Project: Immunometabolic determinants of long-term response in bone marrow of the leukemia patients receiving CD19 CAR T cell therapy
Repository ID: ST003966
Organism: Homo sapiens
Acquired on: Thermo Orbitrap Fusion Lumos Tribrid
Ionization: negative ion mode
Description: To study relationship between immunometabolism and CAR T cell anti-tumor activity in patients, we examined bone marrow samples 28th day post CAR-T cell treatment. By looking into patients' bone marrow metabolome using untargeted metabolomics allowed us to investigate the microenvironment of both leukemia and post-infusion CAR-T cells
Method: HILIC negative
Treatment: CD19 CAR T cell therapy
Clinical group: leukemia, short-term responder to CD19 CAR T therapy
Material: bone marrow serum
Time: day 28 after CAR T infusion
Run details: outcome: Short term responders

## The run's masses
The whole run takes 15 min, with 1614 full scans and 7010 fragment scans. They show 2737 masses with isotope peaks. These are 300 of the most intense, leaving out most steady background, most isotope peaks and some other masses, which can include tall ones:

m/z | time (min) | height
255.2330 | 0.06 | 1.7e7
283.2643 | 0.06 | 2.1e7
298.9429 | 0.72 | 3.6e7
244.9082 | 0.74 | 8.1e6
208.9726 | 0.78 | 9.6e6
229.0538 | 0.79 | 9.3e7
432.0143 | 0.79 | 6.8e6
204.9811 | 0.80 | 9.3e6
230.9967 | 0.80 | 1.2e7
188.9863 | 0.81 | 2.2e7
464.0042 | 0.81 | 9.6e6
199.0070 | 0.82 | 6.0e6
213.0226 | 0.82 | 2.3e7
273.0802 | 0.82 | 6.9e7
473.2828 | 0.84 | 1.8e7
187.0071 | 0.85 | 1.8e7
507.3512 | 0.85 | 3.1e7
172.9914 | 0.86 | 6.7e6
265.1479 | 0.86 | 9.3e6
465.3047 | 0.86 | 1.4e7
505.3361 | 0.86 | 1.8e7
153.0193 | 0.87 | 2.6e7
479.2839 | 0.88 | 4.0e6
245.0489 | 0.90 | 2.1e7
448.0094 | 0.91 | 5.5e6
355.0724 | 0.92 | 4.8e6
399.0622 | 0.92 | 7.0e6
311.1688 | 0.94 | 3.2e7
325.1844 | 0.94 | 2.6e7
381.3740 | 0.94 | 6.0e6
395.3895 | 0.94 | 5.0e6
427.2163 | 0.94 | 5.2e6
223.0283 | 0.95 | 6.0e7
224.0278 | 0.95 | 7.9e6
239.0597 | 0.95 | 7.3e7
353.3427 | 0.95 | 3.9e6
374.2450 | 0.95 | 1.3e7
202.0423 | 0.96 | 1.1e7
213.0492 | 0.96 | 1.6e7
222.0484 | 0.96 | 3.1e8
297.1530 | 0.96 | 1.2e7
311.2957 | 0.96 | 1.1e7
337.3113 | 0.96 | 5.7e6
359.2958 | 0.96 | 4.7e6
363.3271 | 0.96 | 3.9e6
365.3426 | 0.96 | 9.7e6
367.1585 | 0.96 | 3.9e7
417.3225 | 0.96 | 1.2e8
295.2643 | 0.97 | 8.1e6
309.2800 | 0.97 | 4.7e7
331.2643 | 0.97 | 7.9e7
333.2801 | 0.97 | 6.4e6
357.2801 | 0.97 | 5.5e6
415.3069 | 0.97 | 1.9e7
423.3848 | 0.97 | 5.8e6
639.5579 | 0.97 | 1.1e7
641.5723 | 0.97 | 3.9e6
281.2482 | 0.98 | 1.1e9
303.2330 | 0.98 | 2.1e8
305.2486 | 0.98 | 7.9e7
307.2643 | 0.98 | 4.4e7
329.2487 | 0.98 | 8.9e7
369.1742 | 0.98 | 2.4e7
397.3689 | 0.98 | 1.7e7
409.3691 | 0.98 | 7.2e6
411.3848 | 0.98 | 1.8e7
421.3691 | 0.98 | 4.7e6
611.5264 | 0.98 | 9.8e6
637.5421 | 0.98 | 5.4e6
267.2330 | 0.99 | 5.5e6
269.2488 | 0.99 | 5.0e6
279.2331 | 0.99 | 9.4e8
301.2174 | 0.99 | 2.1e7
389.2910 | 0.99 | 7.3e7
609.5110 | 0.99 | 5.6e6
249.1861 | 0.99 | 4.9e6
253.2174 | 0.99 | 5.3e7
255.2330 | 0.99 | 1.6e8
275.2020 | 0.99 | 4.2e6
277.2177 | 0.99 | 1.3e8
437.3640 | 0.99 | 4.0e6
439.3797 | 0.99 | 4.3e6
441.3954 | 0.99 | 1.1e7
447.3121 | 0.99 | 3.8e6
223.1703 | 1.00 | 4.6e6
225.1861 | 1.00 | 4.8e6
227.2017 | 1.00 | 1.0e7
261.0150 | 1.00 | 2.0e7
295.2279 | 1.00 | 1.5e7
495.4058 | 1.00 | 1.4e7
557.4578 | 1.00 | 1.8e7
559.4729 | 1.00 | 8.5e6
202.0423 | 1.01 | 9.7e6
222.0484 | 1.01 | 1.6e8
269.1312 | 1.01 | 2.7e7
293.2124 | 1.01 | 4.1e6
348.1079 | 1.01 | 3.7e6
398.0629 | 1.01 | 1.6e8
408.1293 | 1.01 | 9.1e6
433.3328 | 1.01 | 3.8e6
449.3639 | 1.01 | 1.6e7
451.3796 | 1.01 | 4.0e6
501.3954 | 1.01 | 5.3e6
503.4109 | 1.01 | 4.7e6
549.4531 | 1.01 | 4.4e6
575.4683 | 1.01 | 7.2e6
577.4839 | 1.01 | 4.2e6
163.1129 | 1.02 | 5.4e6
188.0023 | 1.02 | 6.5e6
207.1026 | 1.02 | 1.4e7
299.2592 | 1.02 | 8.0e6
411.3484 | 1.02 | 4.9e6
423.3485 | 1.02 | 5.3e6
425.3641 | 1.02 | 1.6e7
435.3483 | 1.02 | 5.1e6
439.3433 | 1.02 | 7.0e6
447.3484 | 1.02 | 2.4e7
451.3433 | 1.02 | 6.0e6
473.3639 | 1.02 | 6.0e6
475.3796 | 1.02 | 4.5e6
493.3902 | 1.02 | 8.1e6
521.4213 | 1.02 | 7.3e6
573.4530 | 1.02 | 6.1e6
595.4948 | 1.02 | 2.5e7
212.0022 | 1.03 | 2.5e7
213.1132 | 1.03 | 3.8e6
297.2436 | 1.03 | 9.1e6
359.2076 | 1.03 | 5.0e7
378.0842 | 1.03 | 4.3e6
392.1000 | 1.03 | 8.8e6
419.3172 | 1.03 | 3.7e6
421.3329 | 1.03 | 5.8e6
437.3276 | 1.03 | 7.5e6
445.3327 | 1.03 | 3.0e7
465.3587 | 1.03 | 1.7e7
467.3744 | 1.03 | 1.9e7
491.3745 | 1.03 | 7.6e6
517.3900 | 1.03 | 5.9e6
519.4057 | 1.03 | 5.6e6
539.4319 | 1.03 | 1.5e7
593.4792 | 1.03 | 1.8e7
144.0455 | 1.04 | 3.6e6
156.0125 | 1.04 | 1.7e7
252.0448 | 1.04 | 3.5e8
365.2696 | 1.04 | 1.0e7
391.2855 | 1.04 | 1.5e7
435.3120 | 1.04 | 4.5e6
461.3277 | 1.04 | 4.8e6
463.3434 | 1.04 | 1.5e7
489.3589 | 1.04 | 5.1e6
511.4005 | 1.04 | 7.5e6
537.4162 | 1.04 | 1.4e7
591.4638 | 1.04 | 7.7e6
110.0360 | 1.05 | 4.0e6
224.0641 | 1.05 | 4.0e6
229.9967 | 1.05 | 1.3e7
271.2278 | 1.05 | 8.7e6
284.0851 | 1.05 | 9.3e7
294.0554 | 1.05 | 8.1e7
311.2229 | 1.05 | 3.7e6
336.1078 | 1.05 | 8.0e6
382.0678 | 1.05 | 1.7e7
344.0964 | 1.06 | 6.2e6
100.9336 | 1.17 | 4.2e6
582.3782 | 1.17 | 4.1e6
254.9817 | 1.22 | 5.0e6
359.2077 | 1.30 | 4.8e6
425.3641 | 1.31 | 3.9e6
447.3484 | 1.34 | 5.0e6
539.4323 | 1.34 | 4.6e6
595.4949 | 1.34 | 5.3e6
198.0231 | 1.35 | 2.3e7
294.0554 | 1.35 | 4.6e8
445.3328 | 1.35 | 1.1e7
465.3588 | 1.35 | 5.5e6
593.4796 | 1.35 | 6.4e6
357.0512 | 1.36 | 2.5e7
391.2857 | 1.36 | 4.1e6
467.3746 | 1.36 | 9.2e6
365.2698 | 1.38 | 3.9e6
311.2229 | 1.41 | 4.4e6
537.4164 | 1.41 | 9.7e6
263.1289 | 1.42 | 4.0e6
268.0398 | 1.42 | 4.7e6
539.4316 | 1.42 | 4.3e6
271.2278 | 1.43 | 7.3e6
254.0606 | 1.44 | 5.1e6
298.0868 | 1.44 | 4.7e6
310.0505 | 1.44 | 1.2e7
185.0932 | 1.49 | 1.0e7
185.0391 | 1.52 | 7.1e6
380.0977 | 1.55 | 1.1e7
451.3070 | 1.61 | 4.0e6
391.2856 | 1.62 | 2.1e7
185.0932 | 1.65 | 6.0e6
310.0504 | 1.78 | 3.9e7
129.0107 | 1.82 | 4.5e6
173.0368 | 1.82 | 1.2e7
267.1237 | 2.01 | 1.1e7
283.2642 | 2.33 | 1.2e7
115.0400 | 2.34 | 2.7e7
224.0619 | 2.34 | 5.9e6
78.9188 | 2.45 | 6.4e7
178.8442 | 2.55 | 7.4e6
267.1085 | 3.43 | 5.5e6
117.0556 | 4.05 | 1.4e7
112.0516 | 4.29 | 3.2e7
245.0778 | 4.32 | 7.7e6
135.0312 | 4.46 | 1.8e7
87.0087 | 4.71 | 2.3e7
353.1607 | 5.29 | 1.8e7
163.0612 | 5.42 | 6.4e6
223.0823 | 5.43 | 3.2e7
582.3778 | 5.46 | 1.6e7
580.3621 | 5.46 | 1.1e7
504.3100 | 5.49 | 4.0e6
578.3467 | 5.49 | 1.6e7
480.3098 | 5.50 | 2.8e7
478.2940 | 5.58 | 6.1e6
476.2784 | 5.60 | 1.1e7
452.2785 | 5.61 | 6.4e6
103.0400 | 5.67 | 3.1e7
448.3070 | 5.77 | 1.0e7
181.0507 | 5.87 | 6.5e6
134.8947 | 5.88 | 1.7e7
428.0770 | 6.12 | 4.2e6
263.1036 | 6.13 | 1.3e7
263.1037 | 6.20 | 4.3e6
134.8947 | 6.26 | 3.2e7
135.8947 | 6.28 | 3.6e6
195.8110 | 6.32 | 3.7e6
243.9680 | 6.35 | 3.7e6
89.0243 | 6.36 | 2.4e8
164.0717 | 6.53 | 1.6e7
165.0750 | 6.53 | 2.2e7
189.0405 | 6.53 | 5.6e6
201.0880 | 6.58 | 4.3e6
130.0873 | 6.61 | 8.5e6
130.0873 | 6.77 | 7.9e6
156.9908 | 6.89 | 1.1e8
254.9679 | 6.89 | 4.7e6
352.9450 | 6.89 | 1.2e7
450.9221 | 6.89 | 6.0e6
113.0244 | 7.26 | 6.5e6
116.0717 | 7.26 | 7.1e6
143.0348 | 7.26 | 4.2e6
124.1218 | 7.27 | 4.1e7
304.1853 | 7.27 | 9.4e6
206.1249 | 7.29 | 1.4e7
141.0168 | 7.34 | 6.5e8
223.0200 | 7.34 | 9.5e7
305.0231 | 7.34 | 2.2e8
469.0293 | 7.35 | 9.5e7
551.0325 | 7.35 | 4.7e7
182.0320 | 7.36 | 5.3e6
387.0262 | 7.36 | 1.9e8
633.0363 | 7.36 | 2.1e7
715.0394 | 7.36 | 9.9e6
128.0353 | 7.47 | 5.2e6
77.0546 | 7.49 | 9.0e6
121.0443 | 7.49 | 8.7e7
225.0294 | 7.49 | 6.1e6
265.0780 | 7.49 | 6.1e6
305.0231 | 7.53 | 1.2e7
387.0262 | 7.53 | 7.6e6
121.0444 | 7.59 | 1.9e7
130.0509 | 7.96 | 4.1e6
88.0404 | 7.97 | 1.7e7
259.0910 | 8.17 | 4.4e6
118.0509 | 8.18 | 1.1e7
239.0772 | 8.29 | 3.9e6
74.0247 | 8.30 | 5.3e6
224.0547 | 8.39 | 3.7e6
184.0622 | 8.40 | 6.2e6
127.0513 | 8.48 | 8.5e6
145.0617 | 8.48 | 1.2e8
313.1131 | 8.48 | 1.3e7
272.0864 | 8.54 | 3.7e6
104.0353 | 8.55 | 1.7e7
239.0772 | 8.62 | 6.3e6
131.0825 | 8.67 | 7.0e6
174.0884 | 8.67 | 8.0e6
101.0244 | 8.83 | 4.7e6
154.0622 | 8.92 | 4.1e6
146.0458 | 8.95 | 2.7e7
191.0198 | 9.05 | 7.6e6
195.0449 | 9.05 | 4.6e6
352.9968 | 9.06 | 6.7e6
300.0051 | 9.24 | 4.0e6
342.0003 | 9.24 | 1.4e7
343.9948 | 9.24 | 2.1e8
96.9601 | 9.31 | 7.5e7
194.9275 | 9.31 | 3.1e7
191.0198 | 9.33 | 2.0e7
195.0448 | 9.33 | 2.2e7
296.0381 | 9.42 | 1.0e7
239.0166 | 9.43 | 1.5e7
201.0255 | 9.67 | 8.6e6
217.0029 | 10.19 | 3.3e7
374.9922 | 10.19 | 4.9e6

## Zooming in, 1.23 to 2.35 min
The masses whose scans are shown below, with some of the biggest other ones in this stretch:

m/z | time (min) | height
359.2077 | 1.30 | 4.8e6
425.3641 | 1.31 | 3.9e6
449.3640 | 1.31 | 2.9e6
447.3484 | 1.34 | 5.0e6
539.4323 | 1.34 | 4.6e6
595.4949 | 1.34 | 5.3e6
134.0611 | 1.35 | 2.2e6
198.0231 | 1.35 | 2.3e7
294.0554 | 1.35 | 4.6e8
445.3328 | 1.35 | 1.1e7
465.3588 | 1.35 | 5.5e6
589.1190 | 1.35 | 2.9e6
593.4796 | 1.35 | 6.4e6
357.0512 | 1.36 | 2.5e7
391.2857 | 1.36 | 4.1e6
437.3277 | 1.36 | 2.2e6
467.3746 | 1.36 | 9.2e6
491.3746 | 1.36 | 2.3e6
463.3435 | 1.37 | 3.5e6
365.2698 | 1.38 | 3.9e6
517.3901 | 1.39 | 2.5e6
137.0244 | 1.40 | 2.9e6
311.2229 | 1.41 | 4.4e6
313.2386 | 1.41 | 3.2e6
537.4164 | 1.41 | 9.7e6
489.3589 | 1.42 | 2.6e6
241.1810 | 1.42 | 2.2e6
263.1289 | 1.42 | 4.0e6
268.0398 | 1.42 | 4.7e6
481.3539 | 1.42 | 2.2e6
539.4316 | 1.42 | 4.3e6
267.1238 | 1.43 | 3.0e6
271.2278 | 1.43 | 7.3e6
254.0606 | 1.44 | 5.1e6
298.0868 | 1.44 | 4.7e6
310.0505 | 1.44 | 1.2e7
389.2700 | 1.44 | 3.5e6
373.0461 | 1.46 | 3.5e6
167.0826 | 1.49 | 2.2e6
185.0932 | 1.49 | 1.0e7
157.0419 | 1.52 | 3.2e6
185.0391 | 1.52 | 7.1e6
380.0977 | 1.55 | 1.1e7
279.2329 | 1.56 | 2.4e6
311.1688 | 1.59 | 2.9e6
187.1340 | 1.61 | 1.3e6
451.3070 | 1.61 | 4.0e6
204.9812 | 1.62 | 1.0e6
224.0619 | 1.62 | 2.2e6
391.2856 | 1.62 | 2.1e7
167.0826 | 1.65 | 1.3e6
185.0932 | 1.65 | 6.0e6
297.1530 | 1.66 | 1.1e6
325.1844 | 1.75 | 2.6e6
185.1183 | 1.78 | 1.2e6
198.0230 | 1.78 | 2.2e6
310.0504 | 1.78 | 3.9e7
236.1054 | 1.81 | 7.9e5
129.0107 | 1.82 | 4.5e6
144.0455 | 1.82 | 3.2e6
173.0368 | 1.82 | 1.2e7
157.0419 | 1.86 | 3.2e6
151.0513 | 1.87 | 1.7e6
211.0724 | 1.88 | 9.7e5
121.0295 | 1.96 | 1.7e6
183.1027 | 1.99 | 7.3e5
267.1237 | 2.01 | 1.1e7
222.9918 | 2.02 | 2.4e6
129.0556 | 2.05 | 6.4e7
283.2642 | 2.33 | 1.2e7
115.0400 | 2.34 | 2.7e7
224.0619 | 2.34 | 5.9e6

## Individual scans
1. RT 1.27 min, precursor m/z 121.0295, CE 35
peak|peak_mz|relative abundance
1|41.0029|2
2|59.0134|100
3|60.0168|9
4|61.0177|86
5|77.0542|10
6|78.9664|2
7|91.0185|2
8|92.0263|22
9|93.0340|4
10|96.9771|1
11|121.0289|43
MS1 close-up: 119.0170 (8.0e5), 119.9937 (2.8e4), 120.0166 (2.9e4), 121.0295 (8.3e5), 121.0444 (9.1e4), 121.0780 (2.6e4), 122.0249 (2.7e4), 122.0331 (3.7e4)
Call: Likely formula C7H6O2 ([M-H]-, ion C7H5O2-).

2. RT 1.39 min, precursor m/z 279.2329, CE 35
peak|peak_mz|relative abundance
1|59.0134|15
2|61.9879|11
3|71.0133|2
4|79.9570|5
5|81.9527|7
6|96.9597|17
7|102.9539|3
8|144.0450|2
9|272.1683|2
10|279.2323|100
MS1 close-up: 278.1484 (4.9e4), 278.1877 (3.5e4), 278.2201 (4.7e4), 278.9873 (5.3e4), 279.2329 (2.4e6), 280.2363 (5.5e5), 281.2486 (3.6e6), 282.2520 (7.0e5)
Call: The ion is C18H31O2-.

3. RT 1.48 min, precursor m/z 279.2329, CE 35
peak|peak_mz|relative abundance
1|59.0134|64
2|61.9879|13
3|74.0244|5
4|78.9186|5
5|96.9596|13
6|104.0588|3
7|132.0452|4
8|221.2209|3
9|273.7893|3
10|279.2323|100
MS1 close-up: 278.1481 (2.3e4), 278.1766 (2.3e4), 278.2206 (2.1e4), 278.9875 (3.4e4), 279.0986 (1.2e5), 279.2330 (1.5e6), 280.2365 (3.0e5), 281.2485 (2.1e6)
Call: The ion is C18H31O2-.
Peak formulas, by exact mass:
279.2323 C18H31O2- precursor
59.0134 C2H3O2-

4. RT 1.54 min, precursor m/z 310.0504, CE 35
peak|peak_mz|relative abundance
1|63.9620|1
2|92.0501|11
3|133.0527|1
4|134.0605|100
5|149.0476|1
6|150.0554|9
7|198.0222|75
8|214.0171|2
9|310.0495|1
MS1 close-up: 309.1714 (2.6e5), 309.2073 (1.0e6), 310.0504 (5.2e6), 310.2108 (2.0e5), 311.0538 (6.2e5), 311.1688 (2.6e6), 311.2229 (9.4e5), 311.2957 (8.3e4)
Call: Likely formula C12H13N3O5S ([M-H]-, ion C12H12N3O5S-).
Structure candidates for C12H13N3O5S [M-H]-, most likely first:
N4-acetyl-5-hydroxysulfamethoxazole*, CC(=O)Nc1ccc(S(=O)(=O)Nc2cc(CO)on2)cc1 (32%)
COc1cc(NS(=O)(=O)c2ccc(NC(C)=O)cc2)no1 (in silico) (3%)
not listed (65%)
Peak formulas, by exact mass:
310.0495 C12H12N3O5S- precursor
198.0222 C8H8NO3S- loss of C4H4N2O2
150.0554 C8H8NO2- loss of C4H4N2O3S
134.0605 C8H8NO- loss of C4H4N2O4S
92.0501 C6H6N-

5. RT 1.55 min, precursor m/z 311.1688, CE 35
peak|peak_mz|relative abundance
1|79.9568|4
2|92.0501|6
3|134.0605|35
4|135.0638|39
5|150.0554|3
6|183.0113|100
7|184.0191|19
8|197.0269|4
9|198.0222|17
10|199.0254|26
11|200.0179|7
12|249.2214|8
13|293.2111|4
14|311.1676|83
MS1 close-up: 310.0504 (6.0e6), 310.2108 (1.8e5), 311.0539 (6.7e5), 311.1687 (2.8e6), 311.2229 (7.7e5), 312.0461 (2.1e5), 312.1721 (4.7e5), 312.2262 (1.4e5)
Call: Likely formula C17H28O3S ([M-H]-, ion C17H27O3S-). Class: Benzene and substituted derivatives.
Structure candidates for C17H28O3S [M-H]-, most likely first:
4-undecan-2-ylbenzenesulfonic acid, CCCCCCCCCC(C)c1ccc(S(=O)(=O)O)cc1 (5%)
4-undecan-3-ylbenzenesulfonic acid, CCCCCCCCC(CC)c1ccc(S(=O)(=O)O)cc1 (5%)
4-undecan-6-ylbenzenesulfonic acid, CCCCCC(CCCCC)c1ccc(S(=O)(=O)O)cc1 (3%)
not listed (87%)
Peak formulas, by exact mass:
311.1676 C17H27O3S- precursor
184.0191 C8H8O3S-•
183.0113 C8H7O3S- loss of C9H20

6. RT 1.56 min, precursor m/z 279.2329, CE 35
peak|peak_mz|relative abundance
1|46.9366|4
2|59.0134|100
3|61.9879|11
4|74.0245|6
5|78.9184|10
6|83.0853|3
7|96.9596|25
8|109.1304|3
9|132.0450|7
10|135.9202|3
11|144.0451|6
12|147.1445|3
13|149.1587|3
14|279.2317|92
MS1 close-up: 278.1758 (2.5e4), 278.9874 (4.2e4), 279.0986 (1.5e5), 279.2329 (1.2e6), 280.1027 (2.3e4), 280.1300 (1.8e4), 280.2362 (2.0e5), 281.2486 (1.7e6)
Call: The ion is C18H31O2-.
Peak formulas, by exact mass:
279.2317 C18H31O2- precursor
59.0134 C2H3O2-

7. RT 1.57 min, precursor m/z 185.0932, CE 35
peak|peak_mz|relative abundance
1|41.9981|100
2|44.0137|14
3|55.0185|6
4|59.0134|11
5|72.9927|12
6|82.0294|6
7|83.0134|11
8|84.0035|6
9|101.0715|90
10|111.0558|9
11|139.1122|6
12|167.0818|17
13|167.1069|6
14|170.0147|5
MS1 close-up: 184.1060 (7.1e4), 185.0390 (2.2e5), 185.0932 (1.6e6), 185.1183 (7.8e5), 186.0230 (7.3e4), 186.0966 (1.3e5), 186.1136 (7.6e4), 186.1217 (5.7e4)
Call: Likely formula C8H14N2O3 ([M-H]-, ion C8H13N2O3-). Class: Carboxylic acids and derivatives.
Peak formulas, by exact mass:
167.0818 C8H11N2O2- loss of H2O
111.0558 C5H7N2O- loss of C3H6O2
101.0715 C4H9N2O- loss of C4H4O2
83.0134 C4H3O2- loss of C4H10N2O
82.0294 C4H4NO- loss of C4H9NO2
72.9927 C2HO3- loss of C6H12N2
59.0134 C2H3O2- loss of C6H10N2O
55.0185 C3H3O- loss of C5H10N2O2
44.0137 CH2NO- loss of C7H11NO2
41.9981 CNO- loss of C7H13NO2

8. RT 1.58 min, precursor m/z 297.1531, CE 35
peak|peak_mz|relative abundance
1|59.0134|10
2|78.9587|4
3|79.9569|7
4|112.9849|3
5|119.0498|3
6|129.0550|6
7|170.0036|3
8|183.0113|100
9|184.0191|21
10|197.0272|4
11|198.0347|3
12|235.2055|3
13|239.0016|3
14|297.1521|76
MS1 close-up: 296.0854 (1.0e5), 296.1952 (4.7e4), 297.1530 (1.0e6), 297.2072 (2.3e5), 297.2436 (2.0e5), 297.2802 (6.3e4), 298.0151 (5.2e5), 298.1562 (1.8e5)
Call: Likely formula C16H26O3S ([M-H]-, ion C16H25O3S-). Class: Benzene and substituted derivatives.
Structure candidates for C16H26O3S [M-H]-, most likely first:
4-decan-3-ylbenzenesulfonic acid, CCCCCCCC(CC)c1ccc(S(=O)(=O)O)cc1 (11%)
4-decan-2-ylbenzenesulfonic acid, CCCCCCCCC(C)c1ccc(S(=O)(=O)O)cc1 (7%)
4-decylbenzenesulfonic acid, CCCCCCCCCCc1ccc(S(=O)(=O)O)cc1 (5%)
4-decan-5-ylbenzenesulfonic acid, CCCCCC(CCCC)c1ccc(S(=O)(=O)O)cc1 (4%)
C10-LAS, CCCCCCC(CCC)c1ccc(S(=O)(=O)O)cc1 (4%)
not listed (69%)
Peak formulas, by exact mass:
297.1521 C16H25O3S- precursor
184.0191 C8H8O3S-•
183.0113 C8H7O3S- loss of C8H18
129.0550 C6H9O3- loss of C10H16S
59.0134 C2H3O2-

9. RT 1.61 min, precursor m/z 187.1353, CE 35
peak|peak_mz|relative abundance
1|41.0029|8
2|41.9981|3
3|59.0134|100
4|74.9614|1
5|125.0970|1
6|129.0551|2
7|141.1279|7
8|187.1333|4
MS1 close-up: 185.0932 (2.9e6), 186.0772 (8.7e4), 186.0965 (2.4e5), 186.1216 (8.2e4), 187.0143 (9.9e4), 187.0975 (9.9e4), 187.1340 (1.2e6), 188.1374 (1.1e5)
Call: By mass alone: 141.1279 C9H17O-, 59.0134 C2H3O2-, 41.0029 C2HO-.

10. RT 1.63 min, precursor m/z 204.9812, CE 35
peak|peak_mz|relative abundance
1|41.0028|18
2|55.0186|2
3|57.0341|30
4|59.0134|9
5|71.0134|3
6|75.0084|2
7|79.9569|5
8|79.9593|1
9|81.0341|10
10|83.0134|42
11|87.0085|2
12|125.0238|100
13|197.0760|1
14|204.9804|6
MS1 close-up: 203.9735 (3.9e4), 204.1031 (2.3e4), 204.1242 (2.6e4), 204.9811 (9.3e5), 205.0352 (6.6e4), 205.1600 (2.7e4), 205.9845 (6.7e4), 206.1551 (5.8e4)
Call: Likely O=S(=O)(O)Oc1cc(O)cc(O)c1 (C6H6O6S, [M-H]-). Class: Organic sulfuric acids and derivatives.
Structure candidates for C6H6O6S [M-H]-, most likely first:
O=S(=O)(O)Oc1cc(O)cc(O)c1 (71%)
not listed (29%)
Peak formulas, by exact mass:
204.9804 C6H5O6S- precursor
125.0238 C6H5O3- (*Oc1cc(O)cc(O)c1)
83.0134 C4H3O2- loss of C2H2O4S
81.0341 C5H5O- loss of CO5S
59.0134 C2H3O2- loss of C4H2O4S
57.0341 C3H5O- loss of C3O5S
41.0028 C2HO- loss of C4H4O5S

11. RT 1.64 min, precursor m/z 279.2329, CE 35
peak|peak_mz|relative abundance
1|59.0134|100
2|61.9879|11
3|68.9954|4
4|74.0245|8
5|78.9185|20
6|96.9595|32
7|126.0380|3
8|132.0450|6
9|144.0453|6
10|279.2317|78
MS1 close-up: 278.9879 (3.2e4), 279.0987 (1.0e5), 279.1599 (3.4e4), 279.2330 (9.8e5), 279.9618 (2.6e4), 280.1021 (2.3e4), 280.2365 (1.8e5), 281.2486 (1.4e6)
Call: The ion is C18H31O2-.
Peak formulas, by exact mass:
279.2317 C18H31O2- precursor
59.0134 C2H3O2-

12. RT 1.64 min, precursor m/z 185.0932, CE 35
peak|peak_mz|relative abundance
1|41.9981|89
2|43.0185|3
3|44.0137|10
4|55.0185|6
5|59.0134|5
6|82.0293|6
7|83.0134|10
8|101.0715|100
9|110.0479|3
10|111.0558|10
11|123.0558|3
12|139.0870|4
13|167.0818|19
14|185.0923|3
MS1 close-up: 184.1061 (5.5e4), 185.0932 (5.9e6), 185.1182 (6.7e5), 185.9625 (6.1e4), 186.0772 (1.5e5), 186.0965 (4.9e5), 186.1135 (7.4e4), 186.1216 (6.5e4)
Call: Likely formula C8H14N2O3 ([M-H]-, ion C8H13N2O3-). Class: Carboxylic acids and derivatives.
Peak formulas, by exact mass:
185.0923 C8H13N2O3- precursor
167.0818 C8H11N2O2- loss of H2O
139.0870 C7H11N2O- loss of CH2O2
111.0558 C5H7N2O- loss of C3H6O2
101.0715 C4H9N2O- loss of C4H4O2
83.0134 C4H3O2- loss of C4H10N2O
82.0293 C4H4NO- loss of C4H9NO2
59.0134 C2H3O2- loss of C6H10N2O
55.0185 C3H3O- loss of C5H10N2O2
44.0137 CH2NO- loss of C7H11NO2
41.9981 CNO- loss of C7H13NO2

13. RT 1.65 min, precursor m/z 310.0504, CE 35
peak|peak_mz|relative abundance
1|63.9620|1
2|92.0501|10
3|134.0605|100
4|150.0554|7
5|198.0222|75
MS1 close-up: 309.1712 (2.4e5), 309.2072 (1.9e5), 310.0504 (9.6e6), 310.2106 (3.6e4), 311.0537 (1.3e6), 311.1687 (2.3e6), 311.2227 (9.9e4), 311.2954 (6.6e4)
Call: Likely formula C12H13N3O5S ([M-H]-, ion C12H12N3O5S-).
Structure candidates for C12H13N3O5S [M-H]-, most likely first:
N4-acetyl-5-hydroxysulfamethoxazole*, CC(=O)Nc1ccc(S(=O)(=O)Nc2cc(CO)on2)cc1 (32%)
COc1cc(NS(=O)(=O)c2ccc(NC(C)=O)cc2)no1 (in silico) (3%)
not listed (65%)
Peak formulas, by exact mass:
198.0222 C8H8NO3S- loss of C4H4N2O2
150.0554 C8H8NO2- loss of C4H4N2O3S
134.0605 C8H8NO- loss of C4H4N2O4S
92.0501 C6H6N-

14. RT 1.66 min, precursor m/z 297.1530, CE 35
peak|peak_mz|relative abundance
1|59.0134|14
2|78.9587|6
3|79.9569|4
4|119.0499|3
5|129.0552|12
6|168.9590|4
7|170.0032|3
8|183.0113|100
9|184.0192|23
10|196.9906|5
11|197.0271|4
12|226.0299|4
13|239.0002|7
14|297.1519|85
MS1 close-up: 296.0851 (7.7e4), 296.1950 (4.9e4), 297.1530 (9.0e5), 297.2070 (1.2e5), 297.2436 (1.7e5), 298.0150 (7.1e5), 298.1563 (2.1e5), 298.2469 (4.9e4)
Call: Likely formula C16H26O3S ([M-H]-, ion C16H25O3S-). Class: Benzene and substituted derivatives.
Structure candidates for C16H26O3S [M-H]-, most likely first:
4-decan-3-ylbenzenesulfonic acid, CCCCCCCC(CC)c1ccc(S(=O)(=O)O)cc1 (11%)
4-decan-2-ylbenzenesulfonic acid, CCCCCCCCC(C)c1ccc(S(=O)(=O)O)cc1 (7%)
4-decylbenzenesulfonic acid, CCCCCCCCCCc1ccc(S(=O)(=O)O)cc1 (5%)
4-decan-5-ylbenzenesulfonic acid, CCCCCC(CCCC)c1ccc(S(=O)(=O)O)cc1 (4%)
C10-LAS, CCCCCCC(CCC)c1ccc(S(=O)(=O)O)cc1 (4%)
not listed (69%)
Peak formulas, by exact mass:
297.1519 C16H25O3S- precursor
197.0271 C9H9O3S- loss of C7H16
184.0192 C8H8O3S-•
183.0113 C8H7O3S- loss of C8H18
129.0552 C6H9O3- loss of C10H16S
59.0134 C2H3O2-

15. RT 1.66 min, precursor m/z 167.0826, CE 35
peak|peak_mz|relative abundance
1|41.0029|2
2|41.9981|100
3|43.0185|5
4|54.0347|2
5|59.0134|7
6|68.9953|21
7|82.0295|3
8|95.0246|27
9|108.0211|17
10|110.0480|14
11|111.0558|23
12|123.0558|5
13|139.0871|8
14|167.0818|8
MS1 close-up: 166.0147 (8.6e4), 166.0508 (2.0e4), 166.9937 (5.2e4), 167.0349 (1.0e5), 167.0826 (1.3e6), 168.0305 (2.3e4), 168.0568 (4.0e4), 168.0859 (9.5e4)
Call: Elutes with scan 7, and together they fit one molecule, C8H14N2O3, as [M-H]- there and [M-H-H2O]- here. So this ion is probably C8H11N2O2-.
Peak formulas, by exact mass:
167.0818 C8H11N2O2- precursor
139.0871 C7H11N2O- loss of CO
123.0558 C6H7N2O- loss of C2H4O
111.0558 C5H7N2O- loss of C3H4O
110.0480 C5H6N2O-•
108.0211 C6H4O2-•
95.0246 C4H3N2O- loss of C4H8O
59.0134 C2H3O2- loss of C6H8N2
43.0185 C2H3O- loss of C6H8N2O
41.9981 CNO- loss of C7H11NO

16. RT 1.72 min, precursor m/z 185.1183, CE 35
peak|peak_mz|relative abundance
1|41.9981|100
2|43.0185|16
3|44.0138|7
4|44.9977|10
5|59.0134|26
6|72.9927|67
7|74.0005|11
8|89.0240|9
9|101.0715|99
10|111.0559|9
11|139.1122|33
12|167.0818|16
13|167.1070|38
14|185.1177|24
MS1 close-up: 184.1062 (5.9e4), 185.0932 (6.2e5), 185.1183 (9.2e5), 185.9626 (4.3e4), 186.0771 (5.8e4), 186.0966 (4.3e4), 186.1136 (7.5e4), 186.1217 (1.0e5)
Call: The ion is C10H17O3-.

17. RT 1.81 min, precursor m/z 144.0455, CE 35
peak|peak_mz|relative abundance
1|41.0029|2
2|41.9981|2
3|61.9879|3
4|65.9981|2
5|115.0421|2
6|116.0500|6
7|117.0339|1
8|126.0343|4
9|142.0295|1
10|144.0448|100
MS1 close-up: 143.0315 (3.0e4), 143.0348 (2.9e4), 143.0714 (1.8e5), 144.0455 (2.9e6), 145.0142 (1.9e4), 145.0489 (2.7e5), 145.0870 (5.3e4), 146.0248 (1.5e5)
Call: The ion is C9H6NO-.
Peak formulas, by exact mass:
144.0448 C9H6NO- precursor
117.0339 C8H5O- loss of HCN
116.0500 C8H6N- loss of CO
115.0421 C8H5N-•
65.9981 C3NO- loss of C6H6
41.9981 CNO- loss of C8H6
41.0029 C2HO- loss of C7H5N

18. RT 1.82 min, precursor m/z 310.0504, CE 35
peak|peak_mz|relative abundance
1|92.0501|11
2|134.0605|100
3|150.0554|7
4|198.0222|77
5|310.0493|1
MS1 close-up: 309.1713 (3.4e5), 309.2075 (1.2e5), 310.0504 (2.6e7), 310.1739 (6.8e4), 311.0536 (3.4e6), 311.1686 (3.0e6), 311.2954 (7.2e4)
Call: Likely formula C12H13N3O5S ([M-H]-, ion C12H12N3O5S-). Class: Benzene and substituted derivatives.
Structure candidates for C12H13N3O5S [M-H]-, most likely first:
N4-acetyl-5-hydroxysulfamethoxazole*, CC(=O)Nc1ccc(S(=O)(=O)Nc2cc(CO)on2)cc1 (32%)
COc1cc(NS(=O)(=O)c2ccc(NC(C)=O)cc2)no1 (in silico) (3%)
not listed (65%)
Peak formulas, by exact mass:
310.0493 C12H12N3O5S- precursor
198.0222 C8H8NO3S- loss of C4H4N2O2
150.0554 C8H8NO2- loss of C4H4N2O3S
134.0605 C8H8NO- loss of C4H4N2O4S
92.0501 C6H6N-

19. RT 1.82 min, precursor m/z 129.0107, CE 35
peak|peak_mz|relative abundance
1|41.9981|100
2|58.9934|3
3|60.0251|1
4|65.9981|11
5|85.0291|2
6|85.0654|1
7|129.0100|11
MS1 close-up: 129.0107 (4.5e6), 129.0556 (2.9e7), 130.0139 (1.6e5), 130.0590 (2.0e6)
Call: 5-Fluorouracil, O=c1[nH]cc(F)c(=O)[nH]1; C4H3FN2O2, [M-H]-. No standard was run.
Peak formulas, by exact mass:
129.0100 C4H2FN2O2- precursor
65.9981 C3NO- loss of CH2FNO
41.9981 CNO- cyanate

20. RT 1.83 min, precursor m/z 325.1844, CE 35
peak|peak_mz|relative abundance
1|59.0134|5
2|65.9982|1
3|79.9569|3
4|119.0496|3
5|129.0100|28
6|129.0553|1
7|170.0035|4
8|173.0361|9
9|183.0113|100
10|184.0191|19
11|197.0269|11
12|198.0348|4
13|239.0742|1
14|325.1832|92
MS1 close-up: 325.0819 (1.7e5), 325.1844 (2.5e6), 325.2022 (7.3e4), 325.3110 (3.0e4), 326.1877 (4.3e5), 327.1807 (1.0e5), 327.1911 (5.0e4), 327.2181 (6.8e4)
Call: Tentatively 4-dodecan-6-ylbenzenesulfonic acid, CCCCCCC(CCCCC)c1ccc(S(=O)(=O)O)cc1 or a related isomer (C18H30O3S, [M-H]-). Class: Benzene and substituted derivatives.
Peak formulas, by exact mass:
325.1832 C18H29O3S- precursor
197.0269 C9H9O3S- loss of C9H20
184.0191 C8H8O3S-•
183.0113 C8H7O3S- loss of C10H22
59.0134 C2H3O2-

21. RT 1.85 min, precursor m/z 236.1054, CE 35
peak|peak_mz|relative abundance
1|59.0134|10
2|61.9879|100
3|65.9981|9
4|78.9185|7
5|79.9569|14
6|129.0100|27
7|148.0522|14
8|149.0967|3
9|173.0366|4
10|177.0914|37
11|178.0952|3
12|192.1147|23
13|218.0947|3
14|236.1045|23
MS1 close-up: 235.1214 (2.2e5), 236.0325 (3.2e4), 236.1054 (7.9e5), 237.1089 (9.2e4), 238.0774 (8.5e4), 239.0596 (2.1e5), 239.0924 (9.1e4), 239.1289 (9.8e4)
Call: Losses from the precursor: CO2 to 192.1147. By mass alone: 59.0134 C2H3O2-. Formula candidates: C9H19NO4P- 0.22.

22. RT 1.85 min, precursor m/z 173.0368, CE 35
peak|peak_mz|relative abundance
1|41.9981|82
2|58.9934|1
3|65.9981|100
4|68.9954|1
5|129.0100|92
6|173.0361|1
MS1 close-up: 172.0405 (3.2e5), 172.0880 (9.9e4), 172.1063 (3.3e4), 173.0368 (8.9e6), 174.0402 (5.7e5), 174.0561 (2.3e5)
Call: Likely formula C6H7FN2O3 ([M-H]-, ion C6H6FN2O3-). Class: Diazines.
Structure candidates for C6H7FN2O3 [M-H]-, most likely first:
CC(O)n1cc(F)c(=O)[nH]c1=O (in silico) (13%)
5-fluoro-1-(2-hydroxyethyl)pyrimidine-2,4-dione, O=c1[nH]c(=O)n(CCO)cc1F (12%)
O=c1[nH]c(OCCO)ncc1F (in silico) (3%)
not listed (72%)
Peak formulas, by exact mass:
173.0361 C6H6FN2O3- precursor
129.0100 C4H2FN2O2- loss of C2H4O
65.9981 C3NO- loss of C3H6FNO2
41.9981 CNO- loss of C5H6FNO2

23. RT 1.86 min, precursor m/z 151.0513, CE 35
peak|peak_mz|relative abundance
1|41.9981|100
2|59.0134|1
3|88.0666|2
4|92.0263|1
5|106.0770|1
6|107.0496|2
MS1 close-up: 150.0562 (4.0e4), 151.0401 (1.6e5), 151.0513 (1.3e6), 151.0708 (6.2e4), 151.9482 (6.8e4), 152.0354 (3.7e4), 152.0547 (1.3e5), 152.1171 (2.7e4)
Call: Likely formula C7H8N2O2 ([M-H]-, ion C7H7N2O2-).
Peak formulas, by exact mass:
41.9981 CNO- loss of C6H7NO

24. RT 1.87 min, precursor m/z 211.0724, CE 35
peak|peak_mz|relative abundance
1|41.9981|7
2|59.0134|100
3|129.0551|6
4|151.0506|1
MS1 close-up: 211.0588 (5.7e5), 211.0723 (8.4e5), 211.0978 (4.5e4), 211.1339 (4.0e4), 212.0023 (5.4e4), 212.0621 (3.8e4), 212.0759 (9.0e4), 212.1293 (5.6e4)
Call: Elutes with scan 23, and together they fit one molecule, C7H8N2O2, as [M-H]- there and [M+CH3COO]- here. The ion is then C9H11N2O4-.
Structure candidates for C9H12N2O4 [M-H]-, most likely first:
2-(6-methyl-2,4-dioxo-1H-pyrimidin-5-yl)ethyl acetate, CC(=O)OCCc1c(C)[nH]c(=O)[nH]c1=O (15%)
not listed (85%)
Peak formulas, by exact mass:
129.0551 C6H9O3- loss of C3H2N2O
59.0134 C2H3O2- loss of C7H8N2O2
41.9981 CNO- loss of C8H11NO3

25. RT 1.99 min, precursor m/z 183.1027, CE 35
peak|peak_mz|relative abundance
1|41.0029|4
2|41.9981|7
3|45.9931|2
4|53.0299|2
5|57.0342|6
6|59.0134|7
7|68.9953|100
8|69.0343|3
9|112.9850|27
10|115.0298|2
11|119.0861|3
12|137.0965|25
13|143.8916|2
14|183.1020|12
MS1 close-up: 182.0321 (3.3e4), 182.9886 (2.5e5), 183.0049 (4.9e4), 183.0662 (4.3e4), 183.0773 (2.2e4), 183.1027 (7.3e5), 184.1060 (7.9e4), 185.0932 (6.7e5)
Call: Best ion formula, uncertain: C10H15O3-. Some main peaks are unassigned, so the spectrum may be mixed.

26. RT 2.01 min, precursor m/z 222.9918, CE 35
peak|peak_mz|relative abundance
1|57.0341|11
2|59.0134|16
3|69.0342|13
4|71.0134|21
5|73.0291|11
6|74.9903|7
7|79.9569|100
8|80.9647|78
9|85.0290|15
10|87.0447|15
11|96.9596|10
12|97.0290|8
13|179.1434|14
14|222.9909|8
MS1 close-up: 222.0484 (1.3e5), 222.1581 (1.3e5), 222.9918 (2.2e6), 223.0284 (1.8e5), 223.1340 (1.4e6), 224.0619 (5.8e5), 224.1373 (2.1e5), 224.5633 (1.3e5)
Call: Likely formula C6H8O7S ([M-H]-, ion C6H7O7S-).
Peak formulas, by exact mass:
222.9909 C6H7O7S- precursor
97.0290 C5H5O2- loss of CH2O5S
96.9596 HO4S- loss of C6H6O3
87.0447 C4H7O2- loss of C2O5S
85.0290 C4H5O2- loss of C2H2O5S
80.9647 HO3S- loss of C6H6O4
74.9903 C2H3OS- loss of C4H4O6
73.0291 C3H5O2- loss of C3H2O5S
71.0134 C3H3O2- loss of C3H4O5S
69.0342 C4H5O- loss of C2H2O6S
59.0134 C2H3O2- loss of C4H4O5S
57.0341 C3H5O- loss of C3H2O6S

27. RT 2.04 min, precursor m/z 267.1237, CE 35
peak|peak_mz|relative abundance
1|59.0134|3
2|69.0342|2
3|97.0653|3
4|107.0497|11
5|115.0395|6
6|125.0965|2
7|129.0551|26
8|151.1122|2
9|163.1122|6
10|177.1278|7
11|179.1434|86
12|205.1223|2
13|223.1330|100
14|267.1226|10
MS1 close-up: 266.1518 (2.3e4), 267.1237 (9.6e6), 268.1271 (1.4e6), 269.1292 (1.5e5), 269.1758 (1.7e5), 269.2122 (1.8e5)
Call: Likely formula C14H20O5 ([M-H]-, ion C14H19O5-).
Structure candidates for C14H20O5 [M-H]-, most likely first:
CCCCCc1oc(CCC(=O)O)c(C(=O)O)c1C (43%)
2-(2-carboxyethyl)-4,5-dipropylfuran-3-carboxylic acid, CCCc1oc(CCC(=O)O)c(C(=O)O)c1CCC (4%)
not listed (53%)
Peak formulas, by exact mass:
267.1226 C14H19O5- precursor
223.1330 C13H19O3- loss of CO2
179.1434 C12H19O- loss of C2O4
177.1278 C12H17O- loss of C2H2O4
163.1122 C11H15O- loss of C3H4O4
129.0551 C6H9O3- loss of C8H10O2
115.0395 C5H7O3- loss of C9H12O2
107.0497 C7H7O- loss of C7H12O4

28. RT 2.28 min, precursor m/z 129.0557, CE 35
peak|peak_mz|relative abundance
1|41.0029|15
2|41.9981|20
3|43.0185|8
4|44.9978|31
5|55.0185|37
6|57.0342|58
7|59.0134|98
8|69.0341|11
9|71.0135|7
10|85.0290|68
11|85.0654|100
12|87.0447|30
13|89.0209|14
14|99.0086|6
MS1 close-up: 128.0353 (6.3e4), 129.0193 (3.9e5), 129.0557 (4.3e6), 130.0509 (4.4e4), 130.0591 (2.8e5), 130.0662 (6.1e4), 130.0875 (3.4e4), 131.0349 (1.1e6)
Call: The ion is C6H9O3-.
Peak formulas, by exact mass:
99.0086 C4H3O3- loss of C2H6
87.0447 C4H7O2- loss of C2H2O
85.0654 C5H9O- loss of CO2
85.0290 C4H5O2- loss of C2H4O
71.0135 C3H3O2- loss of C3H6O
69.0341 C4H5O- loss of C2H4O2
59.0134 C2H3O2- loss of C4H6O
57.0342 C3H5O- loss of C3H4O2
55.0185 C3H3O- loss of C3H6O2
44.9978 CHO2- loss of C5H8O
43.0185 C2H3O- loss of C4H6O2
41.0029 C2HO- loss of C4H8O2

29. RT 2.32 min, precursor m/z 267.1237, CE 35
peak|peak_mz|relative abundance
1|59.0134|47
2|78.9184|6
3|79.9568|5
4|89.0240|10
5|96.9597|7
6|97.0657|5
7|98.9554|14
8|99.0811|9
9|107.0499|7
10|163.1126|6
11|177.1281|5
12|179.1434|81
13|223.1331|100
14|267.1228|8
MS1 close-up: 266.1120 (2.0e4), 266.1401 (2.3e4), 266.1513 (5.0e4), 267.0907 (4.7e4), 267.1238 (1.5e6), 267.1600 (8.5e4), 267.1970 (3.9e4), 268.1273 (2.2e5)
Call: Likely formula C14H20O5 ([M-H]-, ion C14H19O5-).
Structure candidates for C14H20O5 [M-H]-, most likely first:
CCCCCc1oc(CCC(=O)O)c(C(=O)O)c1C (43%)
2-(2-carboxyethyl)-4,5-dipropylfuran-3-carboxylic acid, CCCc1oc(CCC(=O)O)c(C(=O)O)c1CCC (4%)
not listed (53%)
Peak formulas, by exact mass:
267.1228 C14H19O5- precursor
223.1331 C13H19O3- loss of CO2
179.1434 C12H19O- loss of C2O4
177.1281 C12H17O- loss of C2H2O4
163.1126 C11H15O- loss of C3H4O4
107.0499 C7H7O- loss of C7H12O4
99.0811 C6H11O- loss of C8H8O4
97.0657 C6H9O- loss of C8H10O4
89.0240 C3H5O3- loss of C11H14O2
59.0134 C2H3O2-

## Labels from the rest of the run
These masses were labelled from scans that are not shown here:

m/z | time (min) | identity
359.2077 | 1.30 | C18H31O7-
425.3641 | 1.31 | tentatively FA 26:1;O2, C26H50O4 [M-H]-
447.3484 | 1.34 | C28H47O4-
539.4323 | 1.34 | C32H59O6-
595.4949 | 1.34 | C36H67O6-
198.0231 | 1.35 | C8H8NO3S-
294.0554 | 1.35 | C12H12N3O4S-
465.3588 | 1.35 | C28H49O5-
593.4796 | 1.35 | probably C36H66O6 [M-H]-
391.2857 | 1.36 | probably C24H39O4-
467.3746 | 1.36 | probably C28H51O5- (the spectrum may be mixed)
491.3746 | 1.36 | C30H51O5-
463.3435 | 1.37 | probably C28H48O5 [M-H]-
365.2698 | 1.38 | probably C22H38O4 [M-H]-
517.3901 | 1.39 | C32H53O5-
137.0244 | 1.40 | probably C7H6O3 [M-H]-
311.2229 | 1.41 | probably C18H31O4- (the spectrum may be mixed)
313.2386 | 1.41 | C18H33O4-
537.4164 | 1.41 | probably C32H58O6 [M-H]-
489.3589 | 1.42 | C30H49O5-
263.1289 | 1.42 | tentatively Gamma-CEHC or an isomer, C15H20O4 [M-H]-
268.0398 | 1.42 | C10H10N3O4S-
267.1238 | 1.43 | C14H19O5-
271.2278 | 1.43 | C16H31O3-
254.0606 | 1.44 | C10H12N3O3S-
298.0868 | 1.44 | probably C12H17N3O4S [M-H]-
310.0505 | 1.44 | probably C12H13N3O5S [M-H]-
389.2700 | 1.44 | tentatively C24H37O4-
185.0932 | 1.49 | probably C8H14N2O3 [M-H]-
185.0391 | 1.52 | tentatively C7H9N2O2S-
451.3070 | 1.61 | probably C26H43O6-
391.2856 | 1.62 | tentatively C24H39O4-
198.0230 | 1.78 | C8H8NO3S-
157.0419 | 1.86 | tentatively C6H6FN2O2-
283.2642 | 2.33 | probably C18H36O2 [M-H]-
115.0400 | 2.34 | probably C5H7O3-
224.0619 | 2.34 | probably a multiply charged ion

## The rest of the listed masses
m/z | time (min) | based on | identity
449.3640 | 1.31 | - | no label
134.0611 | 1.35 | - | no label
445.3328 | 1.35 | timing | probably [M-H-H2O]- of the molecule that gives 463.3435 (C28H48O5)
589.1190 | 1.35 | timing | probably [2M-H]- of the molecule that gives 294.0554 (C12H13N3O4S)
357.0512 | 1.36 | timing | probably [M+NO3]- of the molecule that gives 294.0554 (C12H13N3O4S)
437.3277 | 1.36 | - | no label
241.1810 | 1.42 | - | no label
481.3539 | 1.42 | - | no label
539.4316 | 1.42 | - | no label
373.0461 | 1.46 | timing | probably [M+NO3]- of the molecule that gives 310.0505 (C12H13N3O5S)
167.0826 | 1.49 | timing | probably [M-H-H2O]- of the molecule that gives 185.0932 (C8H14N2O3)
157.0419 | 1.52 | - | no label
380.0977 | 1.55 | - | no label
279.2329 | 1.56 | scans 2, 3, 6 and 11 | probably C18H31O2-
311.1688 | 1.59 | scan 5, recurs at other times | probably C17H28O3S [M-H]- (perhaps background, or a peak's tail)
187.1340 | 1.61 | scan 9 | no label
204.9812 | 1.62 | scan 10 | likely O=S(=O)(O)Oc1cc(O)cc(O)c1, C6H6O6S [M-H]-
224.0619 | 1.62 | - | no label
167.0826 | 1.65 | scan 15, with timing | probably [M-H-H2O]- of the molecule that gives 185.0932 (C8H14N2O3)
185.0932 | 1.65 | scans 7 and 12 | probably C8H14N2O3 [M-H]-
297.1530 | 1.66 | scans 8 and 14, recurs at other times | probably C16H26O3S [M-H]- (perhaps background, or a peak's tail)
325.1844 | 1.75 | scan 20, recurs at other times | tentatively 4-dodecan-6-ylbenzenesulfonic acid or an isomer, C18H30O3S [M-H]-, usually a lab contaminant (perhaps background, or a peak's tail)
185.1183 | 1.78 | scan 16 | probably C10H17O3-
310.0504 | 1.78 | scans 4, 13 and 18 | probably C12H13N3O5S [M-H]-
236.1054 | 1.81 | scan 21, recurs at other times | no label (perhaps background, or a peak's tail)
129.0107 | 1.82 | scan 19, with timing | 5-Fluorouracil, C4H3FN2O2 [M-H]-, though it may just be an in-source fragment of the molecule that gives 173.0368 (C6H7FN2O3)
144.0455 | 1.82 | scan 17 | C9H6NO-
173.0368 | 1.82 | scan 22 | probably C6H7FN2O3 [M-H]-
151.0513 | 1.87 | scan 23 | probably C7H8N2O2 [M-H]-
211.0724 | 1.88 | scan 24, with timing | probably [M+CH3COO]- of the molecule that gives 151.0513 (C7H8N2O2)
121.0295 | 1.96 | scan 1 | probably C7H6O2 [M-H]-
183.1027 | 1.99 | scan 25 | tentatively C10H15O3- (the spectrum may be mixed)
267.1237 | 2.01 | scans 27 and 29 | probably C14H20O5 [M-H]-
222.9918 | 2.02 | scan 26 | probably C6H8O7S [M-H]-
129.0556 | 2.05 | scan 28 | C6H9O3-

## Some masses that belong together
- At 1.35 min, 3 masses probably come from one molecule, C12H13N3O4S: 294.0554 [M-H]-, 357.0512 [M+NO3]- and 589.1190 [2M-H]-.
- At 1.37 min, 2 masses probably come from one molecule, C28H48O5: 463.3435 [M-H]- and 445.3328 [M-H-H2O]-.
- At 1.44 min, 2 masses probably come from one molecule, C12H13N3O5S: 310.0505 [M-H]- and 373.0461 [M+NO3]-.
- At 1.49 min, 2 masses probably come from one molecule, C8H14N2O3: 185.0932 [M-H]- and 167.0826 [M-H-H2O]-.
- At 1.65 min, 2 masses probably come from one molecule, C8H14N2O3: 185.0932 [M-H]- and 167.0826 [M-H-H2O]-.
- At 1.87 min, 2 masses probably come from one molecule, C7H8N2O2: 151.0513 [M-H]- and 211.0724 [M+CH3COO]-.